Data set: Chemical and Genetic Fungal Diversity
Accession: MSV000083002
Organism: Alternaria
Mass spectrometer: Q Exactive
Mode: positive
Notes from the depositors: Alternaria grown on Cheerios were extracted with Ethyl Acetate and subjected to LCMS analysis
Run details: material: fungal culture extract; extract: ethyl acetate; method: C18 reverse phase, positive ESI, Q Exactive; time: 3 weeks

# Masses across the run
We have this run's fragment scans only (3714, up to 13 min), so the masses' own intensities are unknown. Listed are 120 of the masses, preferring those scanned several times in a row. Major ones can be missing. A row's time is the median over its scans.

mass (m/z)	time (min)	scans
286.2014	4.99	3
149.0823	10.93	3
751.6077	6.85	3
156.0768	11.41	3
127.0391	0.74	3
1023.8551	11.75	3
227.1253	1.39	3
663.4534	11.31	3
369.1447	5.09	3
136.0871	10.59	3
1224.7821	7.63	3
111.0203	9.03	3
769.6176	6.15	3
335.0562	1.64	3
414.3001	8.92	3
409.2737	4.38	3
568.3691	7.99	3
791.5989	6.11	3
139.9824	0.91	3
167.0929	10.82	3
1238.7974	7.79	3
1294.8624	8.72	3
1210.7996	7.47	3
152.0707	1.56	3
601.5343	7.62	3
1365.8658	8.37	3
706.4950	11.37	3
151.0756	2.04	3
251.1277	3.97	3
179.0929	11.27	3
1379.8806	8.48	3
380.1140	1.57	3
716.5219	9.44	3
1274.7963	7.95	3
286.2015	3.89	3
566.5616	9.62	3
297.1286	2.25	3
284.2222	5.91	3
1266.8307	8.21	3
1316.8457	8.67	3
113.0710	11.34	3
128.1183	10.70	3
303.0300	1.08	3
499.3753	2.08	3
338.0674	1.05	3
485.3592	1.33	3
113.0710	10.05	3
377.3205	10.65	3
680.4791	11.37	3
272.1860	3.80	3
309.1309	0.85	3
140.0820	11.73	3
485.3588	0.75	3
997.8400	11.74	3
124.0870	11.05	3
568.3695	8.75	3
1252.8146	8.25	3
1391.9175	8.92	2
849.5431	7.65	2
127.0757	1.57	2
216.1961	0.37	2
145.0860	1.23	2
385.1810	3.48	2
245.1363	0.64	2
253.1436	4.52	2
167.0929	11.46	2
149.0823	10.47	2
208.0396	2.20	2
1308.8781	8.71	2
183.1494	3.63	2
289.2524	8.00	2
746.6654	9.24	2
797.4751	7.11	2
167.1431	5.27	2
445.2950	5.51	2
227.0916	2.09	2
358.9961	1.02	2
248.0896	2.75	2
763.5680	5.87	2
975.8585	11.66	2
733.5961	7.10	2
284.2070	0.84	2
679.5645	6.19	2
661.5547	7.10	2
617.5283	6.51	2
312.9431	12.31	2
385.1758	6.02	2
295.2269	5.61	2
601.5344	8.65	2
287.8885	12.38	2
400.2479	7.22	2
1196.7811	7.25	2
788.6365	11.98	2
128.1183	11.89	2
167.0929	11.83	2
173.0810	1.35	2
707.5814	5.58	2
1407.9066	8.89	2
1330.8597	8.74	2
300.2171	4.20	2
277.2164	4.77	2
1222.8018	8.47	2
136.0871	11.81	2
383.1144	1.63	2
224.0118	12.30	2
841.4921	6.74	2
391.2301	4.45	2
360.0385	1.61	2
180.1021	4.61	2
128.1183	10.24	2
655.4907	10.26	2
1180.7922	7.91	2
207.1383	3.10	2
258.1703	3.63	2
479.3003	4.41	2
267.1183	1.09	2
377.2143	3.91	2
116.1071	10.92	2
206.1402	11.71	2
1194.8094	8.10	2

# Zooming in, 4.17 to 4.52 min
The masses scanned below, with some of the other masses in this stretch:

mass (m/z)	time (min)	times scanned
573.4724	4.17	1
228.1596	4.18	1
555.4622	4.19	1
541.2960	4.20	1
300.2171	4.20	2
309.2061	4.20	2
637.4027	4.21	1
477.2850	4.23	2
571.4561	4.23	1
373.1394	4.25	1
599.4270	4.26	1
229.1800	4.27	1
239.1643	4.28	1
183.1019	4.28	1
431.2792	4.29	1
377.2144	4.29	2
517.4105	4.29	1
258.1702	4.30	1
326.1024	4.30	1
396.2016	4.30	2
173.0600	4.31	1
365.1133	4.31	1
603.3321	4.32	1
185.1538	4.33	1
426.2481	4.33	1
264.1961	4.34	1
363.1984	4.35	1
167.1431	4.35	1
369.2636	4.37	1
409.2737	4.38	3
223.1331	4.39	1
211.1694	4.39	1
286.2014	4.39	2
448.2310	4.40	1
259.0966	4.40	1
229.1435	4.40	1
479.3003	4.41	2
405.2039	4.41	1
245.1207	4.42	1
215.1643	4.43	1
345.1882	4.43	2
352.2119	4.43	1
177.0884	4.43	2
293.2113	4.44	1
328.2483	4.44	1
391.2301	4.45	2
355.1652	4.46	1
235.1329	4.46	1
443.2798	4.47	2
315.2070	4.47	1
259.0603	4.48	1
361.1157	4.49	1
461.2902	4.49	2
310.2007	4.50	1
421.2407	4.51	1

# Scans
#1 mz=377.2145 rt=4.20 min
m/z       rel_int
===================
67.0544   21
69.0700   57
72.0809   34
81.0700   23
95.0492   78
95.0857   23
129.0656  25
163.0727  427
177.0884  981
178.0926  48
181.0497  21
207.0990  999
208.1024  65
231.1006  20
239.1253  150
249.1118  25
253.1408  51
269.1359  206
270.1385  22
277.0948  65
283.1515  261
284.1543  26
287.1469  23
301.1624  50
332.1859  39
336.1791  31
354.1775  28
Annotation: Level 2: C14H28N6O6 | [M+H]+ | N(CO)(COC)c1nc(N(COC)COC)nc(N(COC)COC)n1.
Peaks: 81.0700: C6H9+; 95.0492: C6H7O+; 95.0857: C7H11+; 163.0727: C6H7N6+; 177.0884: C7H9N6+; 207.0990: C8H11N6O+; 283.1515: C11H19N6O3+; 287.1469: C10H19N6O4+ (C4H10O2 lost); 301.1624: C11H21N6O4+ (C3H8O2 lost)

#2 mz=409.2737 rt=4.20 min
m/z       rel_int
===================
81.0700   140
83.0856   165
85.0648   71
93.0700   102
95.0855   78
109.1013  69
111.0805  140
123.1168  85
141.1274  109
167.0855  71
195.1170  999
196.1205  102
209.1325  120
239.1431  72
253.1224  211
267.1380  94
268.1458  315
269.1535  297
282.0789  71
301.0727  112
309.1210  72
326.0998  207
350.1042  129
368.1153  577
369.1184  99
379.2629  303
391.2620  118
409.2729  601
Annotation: Ion formula C27H37O3+; adduct and structure open.
Peaks: 81.0700: C6H9+; 83.0856: C6H11+; 85.0648: C5H9O+; 93.0700: C7H9+; 95.0855: C7H11+; 109.1013: C8H13+; 111.0805: C7H11O+; 141.1274: C9H17O+; 167.0855: C13H11+; 195.1170: C15H15+; 209.1325: C16H17+; 239.1431: C17H19O+; 253.1224: C17H17O2+; 267.1380: C18H19O2+; 268.1458: C18H20O2+•; 269.1535: C18H21O2+; 379.2629: C26H35O2+ (CH2O lost); 391.2620: C27H35O2+ (H2O lost); 409.2729: C27H37O3+ (precursor)

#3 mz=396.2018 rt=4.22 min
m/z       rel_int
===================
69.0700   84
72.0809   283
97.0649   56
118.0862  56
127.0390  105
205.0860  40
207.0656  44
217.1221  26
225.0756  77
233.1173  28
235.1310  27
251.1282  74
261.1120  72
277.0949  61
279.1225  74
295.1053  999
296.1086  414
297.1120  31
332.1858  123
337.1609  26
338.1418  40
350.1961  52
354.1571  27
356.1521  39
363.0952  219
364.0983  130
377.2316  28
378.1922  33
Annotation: Likely formula C20H29NO7 ([M+H]+, ion C20H30NO7+).
Peaks: 69.0700: C5H9+; 72.0809: C4H10N+; 97.0649: C6H9O+; 118.0862: C5H12NO2+; 127.0390: C6H7O3+; 205.0860: C12H13O3+; 207.0656: C11H11O4+; 225.0756: C11H13O5+; 251.1282: C14H19O4+; 261.1120: C15H17O4+; 279.1225: C15H19O5+; 295.1053: C14H17NO6+•; 332.1858: C19H26NO4+ (CH2O2 + H2O lost); 350.1961: C19H28NO5+ (CH2O2 lost)

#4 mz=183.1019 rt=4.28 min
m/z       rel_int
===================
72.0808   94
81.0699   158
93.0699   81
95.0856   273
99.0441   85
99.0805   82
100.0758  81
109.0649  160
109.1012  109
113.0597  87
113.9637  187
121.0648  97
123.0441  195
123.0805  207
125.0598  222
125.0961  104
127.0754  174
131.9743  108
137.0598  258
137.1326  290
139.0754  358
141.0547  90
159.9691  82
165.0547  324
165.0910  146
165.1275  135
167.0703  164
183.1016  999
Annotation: Likely formula C10H14O3 ([M+H]+, ion C10H15O3+).
Peaks: 81.0699: C6H9+; 93.0699: C7H9+ (C3H6O3 lost); 95.0856: C7H11+ (C3H4O3 lost); 99.0441: C5H7O2+ (C5H8O lost); 99.0805: C6H11O+ (C4H4O2 lost); 109.0649: C7H9O+ (C3H6O2 lost); 109.1012: C8H13+ (C2H2O3 lost); 113.0597: C6H9O2+ (C4H6O lost); 121.0648: C8H9O+ (C2H6O2 lost); 123.0441: C7H7O2+ (C3H8O lost); 123.0805: C8H11O+ (C2H4O2 lost); 125.0598: C7H9O2+ (C3H6O lost); 125.0961: C8H13O+ (C2H2O2 lost); 127.0754: C7H11O2+ (C3H4O lost); 137.0598: C8H9O2+ (C2H6O lost); 139.0754: C8H11O2+ (C2H4O lost); 141.0547: C7H9O3+ (C3H6 lost); 165.0910: C10H13O2+ (H2O lost); 167.0703: C9H11O3+ (CH4 lost); 183.1016: C10H15O3+ (precursor)

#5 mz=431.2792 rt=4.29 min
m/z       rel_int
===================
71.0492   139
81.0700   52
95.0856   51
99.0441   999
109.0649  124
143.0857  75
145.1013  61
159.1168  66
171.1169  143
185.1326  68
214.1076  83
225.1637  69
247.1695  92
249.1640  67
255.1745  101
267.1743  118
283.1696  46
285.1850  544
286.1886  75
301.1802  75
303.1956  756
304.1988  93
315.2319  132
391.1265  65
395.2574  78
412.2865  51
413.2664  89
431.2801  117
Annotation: Best ion formula, uncertain: C26H39O5+.
Peaks: 71.0492: C4H7O+; 81.0700: C6H9+; 95.0856: C7H11+; 99.0441: C5H7O2+; 109.0649: C7H9O+; 143.0857: C11H11+; 145.1013: C11H13+; 159.1168: C12H15+; 171.1169: C13H15+; 185.1326: C14H17+; 225.1637: C17H21+; 247.1695: C16H23O2+; 255.1745: C18H23O+; 267.1743: C19H23O+; 283.1696: C19H23O2+; 285.1850: C19H25O2+; 301.1802: C19H25O3+; 303.1956: C19H27O3+; 315.2319: C21H31O2+; 395.2574: C26H35O3+ (2 H2O lost); 431.2801: C26H39O5+ (precursor)

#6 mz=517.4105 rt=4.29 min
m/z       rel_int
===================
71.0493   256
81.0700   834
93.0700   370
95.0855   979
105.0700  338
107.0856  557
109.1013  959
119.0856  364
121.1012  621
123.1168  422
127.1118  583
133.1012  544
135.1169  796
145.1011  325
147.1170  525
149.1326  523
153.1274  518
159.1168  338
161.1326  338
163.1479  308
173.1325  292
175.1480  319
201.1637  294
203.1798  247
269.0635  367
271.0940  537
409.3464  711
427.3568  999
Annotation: Ranked ion formulas (unconfirmed): C29H57O7+ 0.50. The first would be C29H56O7 as [M+H]+. If C29H57O7+: fragments: 427.3568 C29H47O2+, 203.1798 C15H23+, 201.1637 C15H21+, 175.1480 C13H19+, 173.1325 C13H17+, 163.1479 C12H19+, 161.1326 C12H17+, 159.1168 C12H15+, 153.1274 C10H17O+, 149.1326 C11H17+, 145.1011 C11H13+, 127.1118 C8H15O+, 119.0856 C9H11+, 109.1013 C8H13+, 107.0856 C8H11+, 105.0700 C8H9+, 95.0855 C7H11+, 93.0700 C7H9+, 81.0700 C6H9+, 71.0493 C4H7O+.

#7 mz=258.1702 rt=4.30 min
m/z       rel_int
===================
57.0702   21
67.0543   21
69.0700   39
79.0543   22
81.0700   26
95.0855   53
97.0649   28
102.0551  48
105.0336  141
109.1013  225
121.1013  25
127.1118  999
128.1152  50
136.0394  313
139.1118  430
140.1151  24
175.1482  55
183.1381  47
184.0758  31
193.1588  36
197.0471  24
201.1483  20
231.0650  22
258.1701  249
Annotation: Ion formula C13H24NO4+; adduct and structure open.
Peaks: 95.0855: C7H11+; 102.0551: C4H8NO2+; 105.0336: C7H5O+; 109.1013: C8H13+; 127.1118: C8H15O+; 136.0394: C7H6NO2+; 139.1118: C9H15O+; 183.1381: C11H19O2+ (C2H5NO2 lost); 258.1701: C13H24NO4+ (precursor)

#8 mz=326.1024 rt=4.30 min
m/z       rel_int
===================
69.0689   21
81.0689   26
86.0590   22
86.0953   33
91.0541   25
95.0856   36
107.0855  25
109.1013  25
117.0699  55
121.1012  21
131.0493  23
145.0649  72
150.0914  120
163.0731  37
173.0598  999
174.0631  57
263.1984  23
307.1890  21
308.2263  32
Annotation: Ion formula C18H16NO5+; adduct and structure open.
Peaks: 117.0699: C9H9+; 145.0649: C10H9O+; 173.0598: C11H9O2+

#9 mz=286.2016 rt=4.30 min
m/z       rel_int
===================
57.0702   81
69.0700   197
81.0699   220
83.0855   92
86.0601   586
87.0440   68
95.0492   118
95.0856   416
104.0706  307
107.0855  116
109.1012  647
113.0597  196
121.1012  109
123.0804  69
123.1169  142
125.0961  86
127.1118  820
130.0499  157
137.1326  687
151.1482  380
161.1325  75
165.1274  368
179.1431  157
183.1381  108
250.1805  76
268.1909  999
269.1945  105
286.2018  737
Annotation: Ion formula C15H28NO4+; adduct and structure open.
Peaks: 57.0702: C4H9+; 69.0700: C5H9+; 81.0699: C6H9+; 83.0855: C6H11+; 86.0601: C4H8NO+; 87.0440: C4H7O2+; 95.0492: C6H7O+; 95.0856: C7H11+; 104.0706: C4H10NO2+; 107.0855: C8H11+; 109.1012: C8H13+; 113.0597: C6H9O2+; 123.0804: C8H11O+; 125.0961: C8H13O+; 127.1118: C8H15O+; 130.0499: C5H8NO3+; 137.1326: C10H17+; 151.1482: C11H19+; 161.1325: C12H17+; 165.1274: C11H17O+; 179.1431: C12H19O+; 183.1381: C11H19O2+; 250.1805: C15H24NO2+ (2 H2O lost); 268.1909: C15H26NO3+ (H2O lost); 286.2018: C15H28NO4+ (precursor)

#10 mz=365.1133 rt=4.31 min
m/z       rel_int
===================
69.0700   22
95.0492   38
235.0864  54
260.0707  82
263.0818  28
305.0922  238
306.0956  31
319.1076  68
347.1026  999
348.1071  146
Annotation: Likely formula C20H16N2O5 ([M+H]+, ion C20H17N2O5+).
Peaks: 235.0864: C15H11N2O+; 260.0707: C17H10NO2+; 305.0922: C18H13N2O3+ (C2H4O2 lost); 319.1076: C19H15N2O3+ (CH2O2 lost); 347.1026: C20H15N2O4+ (H2O lost)

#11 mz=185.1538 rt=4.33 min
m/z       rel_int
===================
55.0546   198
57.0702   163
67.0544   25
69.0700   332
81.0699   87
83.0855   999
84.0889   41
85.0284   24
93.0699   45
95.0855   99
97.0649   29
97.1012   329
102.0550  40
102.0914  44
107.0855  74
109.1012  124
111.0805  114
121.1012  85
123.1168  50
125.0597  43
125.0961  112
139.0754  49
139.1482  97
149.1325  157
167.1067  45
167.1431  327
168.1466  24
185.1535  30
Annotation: Likely formula C11H20O2 ([M+H]+, ion C11H21O2+).
Peaks: 55.0546: C4H7+; 57.0702: C4H9+; 69.0700: C5H9+; 81.0699: C6H9+; 83.0855: C6H11+; 93.0699: C7H9+; 95.0855: C7H11+ (C4H10O2 lost); 97.1012: C7H13+ (C4H8O2 lost); 107.0855: C8H11+; 109.1012: C8H13+ (C3H8O2 lost); 111.0805: C7H11O+ (C4H10O lost); 125.0961: C8H13O+ (C3H8O lost); 139.1482: C10H19+ (CH2O2 lost); 149.1325: C11H17+ (2 H2O lost); 167.1431: C11H19O+ (H2O lost); 185.1535: C11H21O2+ (precursor)

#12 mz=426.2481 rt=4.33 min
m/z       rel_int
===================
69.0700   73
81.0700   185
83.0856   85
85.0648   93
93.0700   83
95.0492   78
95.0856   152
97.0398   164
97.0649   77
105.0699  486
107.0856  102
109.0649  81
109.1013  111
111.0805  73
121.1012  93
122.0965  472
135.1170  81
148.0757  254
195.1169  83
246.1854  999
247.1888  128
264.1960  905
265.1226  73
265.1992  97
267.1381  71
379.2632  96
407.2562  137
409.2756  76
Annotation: Neutral losses: C6H10O5 to 264.1960, C6H12O6 to 246.1854. Small ions: 122.0965 C8H12N+, 111.0805 C7H11O+, 109.1013 C8H13+, 109.0649 C7H9O+, 107.0856 C8H11+, 105.0699 C8H9+, 97.0649 C6H9O+, 97.0398 C4H5N2O+, 95.0856 C7H11+, 95.0492 C6H7O+, 93.0700 C7H9+, 85.0648 C5H9O+, 83.0856 C6H11+, 81.0700 C6H9+, 69.0700 C5H9+.

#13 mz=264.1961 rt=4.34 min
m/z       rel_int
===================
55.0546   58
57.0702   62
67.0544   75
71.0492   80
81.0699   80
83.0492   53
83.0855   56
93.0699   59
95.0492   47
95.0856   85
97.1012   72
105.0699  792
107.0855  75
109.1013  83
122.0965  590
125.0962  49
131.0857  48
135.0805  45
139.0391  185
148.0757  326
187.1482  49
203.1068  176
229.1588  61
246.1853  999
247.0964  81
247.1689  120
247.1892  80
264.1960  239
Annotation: Ion formula C16H26NO2+; adduct and structure open.
Peaks: 55.0546: C4H7+; 57.0702: C4H9+; 67.0544: C5H7+; 71.0492: C4H7O+; 81.0699: C6H9+; 83.0492: C5H7O+; 83.0855: C6H11+; 93.0699: C7H9+; 95.0492: C6H7O+; 95.0856: C7H11+; 97.1012: C7H13+; 105.0699: C8H9+; 107.0855: C8H11+; 109.1013: C8H13+; 122.0965: C8H12N+; 125.0962: C8H13O+; 131.0857: C10H11+; 135.0805: C9H11O+; 148.0757: C9H10NO+; 187.1482: C14H19+ (C2H7NO2 lost); 229.1588: C16H21O+ (H2O + NH3 lost); 246.1853: C16H24NO+ (H2O lost); 247.1689: C16H23O2+ (NH3 lost); 264.1960: C16H26NO2+ (precursor)

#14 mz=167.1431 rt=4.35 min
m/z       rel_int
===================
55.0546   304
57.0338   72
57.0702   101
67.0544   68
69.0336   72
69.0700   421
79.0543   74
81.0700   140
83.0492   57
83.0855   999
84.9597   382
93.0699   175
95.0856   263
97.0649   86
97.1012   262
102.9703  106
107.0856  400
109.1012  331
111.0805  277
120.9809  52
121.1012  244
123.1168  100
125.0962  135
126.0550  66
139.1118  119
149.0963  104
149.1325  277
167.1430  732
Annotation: Elutes with scan 11, and the two masses fit one molecule, C11H20O2, as [M+H]+ there and [M+H-H2O]+ here. So this ion is probably C11H19O+.
Peaks: 55.0546: C4H7+; 57.0338: C3H5O+; 57.0702: C4H9+; 67.0544: C5H7+; 69.0336: C4H5O+ (C7H14 lost); 69.0700: C5H9+ (C6H10O lost); 79.0543: C6H7+ (C5H12O lost); 81.0700: C6H9+ (C5H10O lost); 83.0492: C5H7O+ (C6H12 lost); 83.0855: C6H11+ (C5H8O lost); 93.0699: C7H9+ (C4H10O lost); 95.0856: C7H11+ (C4H8O lost); 97.0649: C6H9O+ (C5H10 lost); 97.1012: C7H13+ (C4H6O lost); 107.0856: C8H11+ (C3H8O lost); 109.1012: C8H13+ (C3H6O lost); 111.0805: C7H11O+ (C4H8 lost); 125.0962: C8H13O+ (C3H6 lost); 139.1118: C9H15O+ (C2H4 lost); 149.1325: C11H17+ (H2O lost); 167.1430: C11H19O+ (precursor)

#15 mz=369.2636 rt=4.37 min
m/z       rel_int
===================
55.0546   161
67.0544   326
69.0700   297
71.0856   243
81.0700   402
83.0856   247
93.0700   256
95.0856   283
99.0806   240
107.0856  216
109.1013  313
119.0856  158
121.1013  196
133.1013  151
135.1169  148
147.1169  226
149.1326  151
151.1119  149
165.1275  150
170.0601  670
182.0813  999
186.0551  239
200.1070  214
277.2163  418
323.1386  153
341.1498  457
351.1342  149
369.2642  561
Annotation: Best ion formula, uncertain: C21H37O5+.
Peaks: 55.0546: C4H7+; 67.0544: C5H7+; 69.0700: C5H9+; 71.0856: C5H11+; 81.0700: C6H9+; 83.0856: C6H11+; 93.0700: C7H9+; 95.0856: C7H11+; 99.0806: C6H11O+; 107.0856: C8H11+; 109.1013: C8H13+; 119.0856: C9H11+; 149.1326: C11H17+; 151.1119: C10H15O+; 165.1275: C11H17O+; 277.2163: C18H29O2+ (C3H8O3 lost); 369.2642: C21H37O5+ (precursor)

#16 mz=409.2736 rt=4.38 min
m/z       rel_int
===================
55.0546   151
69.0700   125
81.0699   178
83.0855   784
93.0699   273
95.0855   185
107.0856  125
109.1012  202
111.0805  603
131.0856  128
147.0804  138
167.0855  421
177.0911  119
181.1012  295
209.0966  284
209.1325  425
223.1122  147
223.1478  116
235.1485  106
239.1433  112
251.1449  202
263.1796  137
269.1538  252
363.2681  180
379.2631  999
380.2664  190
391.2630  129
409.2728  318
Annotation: Ion formula C27H37O3+; adduct and structure open.
Peaks: 55.0546: C4H7+; 69.0700: C5H9+; 81.0699: C6H9+; 83.0855: C6H11+; 93.0699: C7H9+; 95.0855: C7H11+; 107.0856: C8H11+; 109.1012: C8H13+; 111.0805: C7H11O+; 131.0856: C10H11+; 147.0804: C10H11O+; 167.0855: C13H11+; 177.0911: C11H13O2+; 181.1012: C14H13+; 209.0966: C15H13O+; 209.1325: C16H17+; 223.1122: C16H15O+; 223.1478: C17H19+; 235.1485: C18H19+; 239.1433: C17H19O+; 263.1796: C20H23+; 269.1538: C18H21O2+; 363.2681: C26H35O+ (CH2O2 lost); 379.2631: C26H35O2+ (CH2O lost); 391.2630: C27H35O2+ (H2O lost); 409.2728: C27H37O3+ (precursor)

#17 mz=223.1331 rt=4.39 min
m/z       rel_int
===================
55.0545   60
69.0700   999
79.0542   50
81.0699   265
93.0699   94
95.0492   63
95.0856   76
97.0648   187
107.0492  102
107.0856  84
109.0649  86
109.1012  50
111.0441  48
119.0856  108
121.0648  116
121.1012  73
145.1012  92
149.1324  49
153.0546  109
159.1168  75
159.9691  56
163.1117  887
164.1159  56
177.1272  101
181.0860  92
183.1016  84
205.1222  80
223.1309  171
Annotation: Ion formula C13H19O3+; adduct and structure open.
Peaks: 55.0545: C4H7+; 69.0700: C5H9+; 79.0542: C6H7+; 81.0699: C6H9+; 93.0699: C7H9+; 95.0492: C6H7O+; 95.0856: C7H11+; 97.0648: C6H9O+; 107.0492: C7H7O+; 107.0856: C8H11+; 109.0649: C7H9O+; 109.1012: C8H13+; 111.0441: C6H7O2+; 119.0856: C9H11+; 121.0648: C8H9O+; 145.1012: C11H13+ (C2H6O3 lost); 149.1324: C11H17+ (C2H2O3 lost); 153.0546: C8H9O3+ (C5H10 lost); 159.1168: C12H15+ (CH2O2 + H2O lost); 163.1117: C11H15O+ (C2H4O2 lost); 177.1272: C12H17O+ (CH2O2 lost); 181.0860: C10H13O3+ (C3H6 lost); 183.1016: C10H15O3+ (C3H4 lost); 205.1222: C13H17O2+ (H2O lost); 223.1309: C13H19O3+ (precursor)

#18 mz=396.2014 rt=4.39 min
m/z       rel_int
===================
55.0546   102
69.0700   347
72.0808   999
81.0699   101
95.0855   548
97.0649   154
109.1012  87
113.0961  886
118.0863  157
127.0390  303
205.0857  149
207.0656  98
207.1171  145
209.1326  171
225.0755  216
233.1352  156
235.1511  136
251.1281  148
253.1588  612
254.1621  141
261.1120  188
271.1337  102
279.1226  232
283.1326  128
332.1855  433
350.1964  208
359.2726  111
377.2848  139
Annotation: Ion formula C20H30NO7+; adduct and structure open.
Peaks: 55.0546: C4H7+; 69.0700: C5H9+; 72.0808: C4H10N+; 81.0699: C6H9+; 95.0855: C7H11+; 97.0649: C6H9O+; 109.1012: C8H13+; 113.0961: C7H13O+; 118.0863: C5H12NO2+; 127.0390: C6H7O3+; 205.0857: C12H13O3+; 207.0656: C11H11O4+; 207.1171: C16H15+; 209.1326: C16H17+; 225.0755: C11H13O5+; 251.1281: C14H19O4+; 253.1588: C18H21O+; 261.1120: C15H17O4+; 271.1337: C17H19O3+; 279.1226: C15H19O5+; 283.1326: C18H19O3+; 332.1855: C19H26NO4+ (CH2O2 + H2O lost); 350.1964: C19H28NO5+ (CH2O2 lost)

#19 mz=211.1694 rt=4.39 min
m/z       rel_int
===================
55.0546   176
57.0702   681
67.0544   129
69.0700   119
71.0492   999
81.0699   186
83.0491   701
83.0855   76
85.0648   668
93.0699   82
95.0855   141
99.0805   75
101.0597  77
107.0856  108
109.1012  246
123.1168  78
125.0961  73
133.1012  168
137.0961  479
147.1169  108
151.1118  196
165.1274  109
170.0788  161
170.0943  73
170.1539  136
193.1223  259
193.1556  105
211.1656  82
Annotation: Ion formula C13H23O2+; adduct and structure open.
Peaks: 55.0546: C4H7+; 57.0702: C4H9+; 67.0544: C5H7+; 69.0700: C5H9+; 71.0492: C4H7O+; 81.0699: C6H9+; 83.0491: C5H7O+; 83.0855: C6H11+; 85.0648: C5H9O+; 93.0699: C7H9+; 95.0855: C7H11+; 99.0805: C6H11O+; 101.0597: C5H9O2+; 107.0856: C8H11+; 109.1012: C8H13+; 125.0961: C8H13O+ (C5H10O lost); 137.0961: C9H13O+ (C4H10O lost); 151.1118: C10H15O+ (C3H8O lost); 165.1274: C11H17O+ (C2H6O lost)

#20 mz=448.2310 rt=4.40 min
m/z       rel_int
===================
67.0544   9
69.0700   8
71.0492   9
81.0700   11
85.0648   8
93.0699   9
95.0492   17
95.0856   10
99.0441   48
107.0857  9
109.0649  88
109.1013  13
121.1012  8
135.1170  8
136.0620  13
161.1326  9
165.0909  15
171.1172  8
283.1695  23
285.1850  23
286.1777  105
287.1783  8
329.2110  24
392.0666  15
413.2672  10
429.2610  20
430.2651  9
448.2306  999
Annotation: Best ion formula, uncertain: C24H34NO7+. A better scan would help confirm this.
Peaks: 67.0544: C5H7+; 69.0700: C5H9+; 71.0492: C4H7O+; 81.0700: C6H9+; 85.0648: C5H9O+; 93.0699: C7H9+; 95.0492: C6H7O+; 95.0856: C7H11+; 99.0441: C5H7O2+; 107.0857: C8H11+; 109.0649: C7H9O+; 109.1013: C8H13+; 161.1326: C12H17+; 165.0909: C10H13O2+; 171.1172: C13H15+; 283.1695: C19H23O2+; 285.1850: C19H25O2+; 329.2110: C21H29O3+; 448.2306: C24H34NO7+ (precursor)

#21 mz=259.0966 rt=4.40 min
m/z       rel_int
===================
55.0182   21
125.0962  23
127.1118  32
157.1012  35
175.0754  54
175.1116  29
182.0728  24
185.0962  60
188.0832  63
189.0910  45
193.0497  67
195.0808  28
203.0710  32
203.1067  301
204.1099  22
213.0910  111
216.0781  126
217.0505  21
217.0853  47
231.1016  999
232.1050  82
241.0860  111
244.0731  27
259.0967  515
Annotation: Ion formula C15H15O4+; adduct and structure open.
Peaks: 175.0754: C11H11O2+ (C4H4O2 lost); 185.0962: C13H13O+ (C2H2O3 lost); 189.0910: C12H13O2+ (C3H2O2 lost); 193.0497: C10H9O4+ (C5H6 lost); 203.1067: C13H15O2+ (C2O2 lost); 213.0910: C14H13O2+ (CH2O2 lost); 216.0781: C13H12O3+•; 217.0853: C13H13O3+ (C2H2O lost); 231.1016: C14H15O3+ (CO lost); 241.0860: C15H13O3+ (H2O lost); 259.0967: C15H15O4+ (precursor)

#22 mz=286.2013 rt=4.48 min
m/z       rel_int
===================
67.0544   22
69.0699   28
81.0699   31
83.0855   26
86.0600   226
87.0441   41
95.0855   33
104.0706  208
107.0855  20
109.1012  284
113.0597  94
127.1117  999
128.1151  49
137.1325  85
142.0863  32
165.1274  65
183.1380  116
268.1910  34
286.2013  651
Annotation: Ion formula C15H28NO4+; adduct and structure open.
Peaks: 86.0600: C4H8NO+; 87.0441: C4H7O2+; 104.0706: C4H10NO2+; 109.1012: C8H13+; 113.0597: C6H9O2+; 127.1117: C8H15O+; 137.1325: C10H17+; 165.1274: C11H17O+; 183.1380: C11H19O2+; 286.2013: C15H28NO4+ (precursor)

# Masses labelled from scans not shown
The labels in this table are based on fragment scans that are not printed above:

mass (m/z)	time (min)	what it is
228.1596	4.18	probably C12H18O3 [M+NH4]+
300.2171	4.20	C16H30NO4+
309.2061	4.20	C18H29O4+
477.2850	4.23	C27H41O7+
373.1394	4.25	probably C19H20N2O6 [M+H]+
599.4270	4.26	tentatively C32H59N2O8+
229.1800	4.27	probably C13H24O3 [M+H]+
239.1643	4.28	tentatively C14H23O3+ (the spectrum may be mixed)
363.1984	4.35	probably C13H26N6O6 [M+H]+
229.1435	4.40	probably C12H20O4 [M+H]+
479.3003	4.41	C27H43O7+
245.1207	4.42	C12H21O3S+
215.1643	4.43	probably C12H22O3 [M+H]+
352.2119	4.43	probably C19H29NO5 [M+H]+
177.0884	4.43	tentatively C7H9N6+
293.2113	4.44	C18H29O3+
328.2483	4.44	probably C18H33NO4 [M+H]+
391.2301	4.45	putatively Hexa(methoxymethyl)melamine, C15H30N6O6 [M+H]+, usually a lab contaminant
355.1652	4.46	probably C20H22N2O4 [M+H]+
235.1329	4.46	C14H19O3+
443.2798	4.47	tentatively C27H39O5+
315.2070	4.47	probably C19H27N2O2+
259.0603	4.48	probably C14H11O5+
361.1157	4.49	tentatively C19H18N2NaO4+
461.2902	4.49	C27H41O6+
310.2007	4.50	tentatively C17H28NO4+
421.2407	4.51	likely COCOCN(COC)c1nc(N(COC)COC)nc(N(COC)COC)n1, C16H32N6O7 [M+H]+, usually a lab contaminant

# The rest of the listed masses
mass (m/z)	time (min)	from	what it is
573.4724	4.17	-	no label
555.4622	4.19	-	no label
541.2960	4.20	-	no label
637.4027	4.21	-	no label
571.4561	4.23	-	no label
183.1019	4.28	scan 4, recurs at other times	probably C10H14O3 [M+H]+ (perhaps background, or a peak's tail)
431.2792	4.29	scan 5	tentatively C26H39O5+
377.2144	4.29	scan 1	putatively COCN(CO)c1nc(N(COC)COC)nc(N(COC)COC)n1, C14H28N6O6 [M+H]+, usually a lab contaminant
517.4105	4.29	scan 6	no label
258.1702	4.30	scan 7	C13H24NO4+
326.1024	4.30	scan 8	C18H16NO5+
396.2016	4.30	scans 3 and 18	probably C20H29NO7 [M+H]+
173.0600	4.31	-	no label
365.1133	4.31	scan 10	probably C20H16N2O5 [M+H]+
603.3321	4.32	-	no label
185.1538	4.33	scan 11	probably C11H20O2 [M+H]+
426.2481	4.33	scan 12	no label
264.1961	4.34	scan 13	C16H26NO2+
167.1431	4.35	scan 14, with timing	probably [M+H-H2O]+ of the molecule that gives 185.1538 (C11H20O2)
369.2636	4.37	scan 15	tentatively C21H37O5+
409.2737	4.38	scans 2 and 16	C27H37O3+
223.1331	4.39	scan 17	C13H19O3+
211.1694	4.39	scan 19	C13H23O2+
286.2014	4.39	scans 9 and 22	C15H28NO4+
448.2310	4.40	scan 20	tentatively C24H34NO7+
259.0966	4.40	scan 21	C15H15O4+
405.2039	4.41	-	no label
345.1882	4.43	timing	probably [M+H-H2O]+ of the molecule that gives 363.1984 (C13H26N6O6)

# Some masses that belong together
- At 4.33 min, 2 masses probably come from one molecule, C11H20O2: 185.1538 [M+H]+ and 167.1431 [M+H-H2O]+.
- At 4.35 min, 2 masses probably come from one molecule, C13H26N6O6: 363.1984 [M+H]+ and 345.1882 [M+H-H2O]+.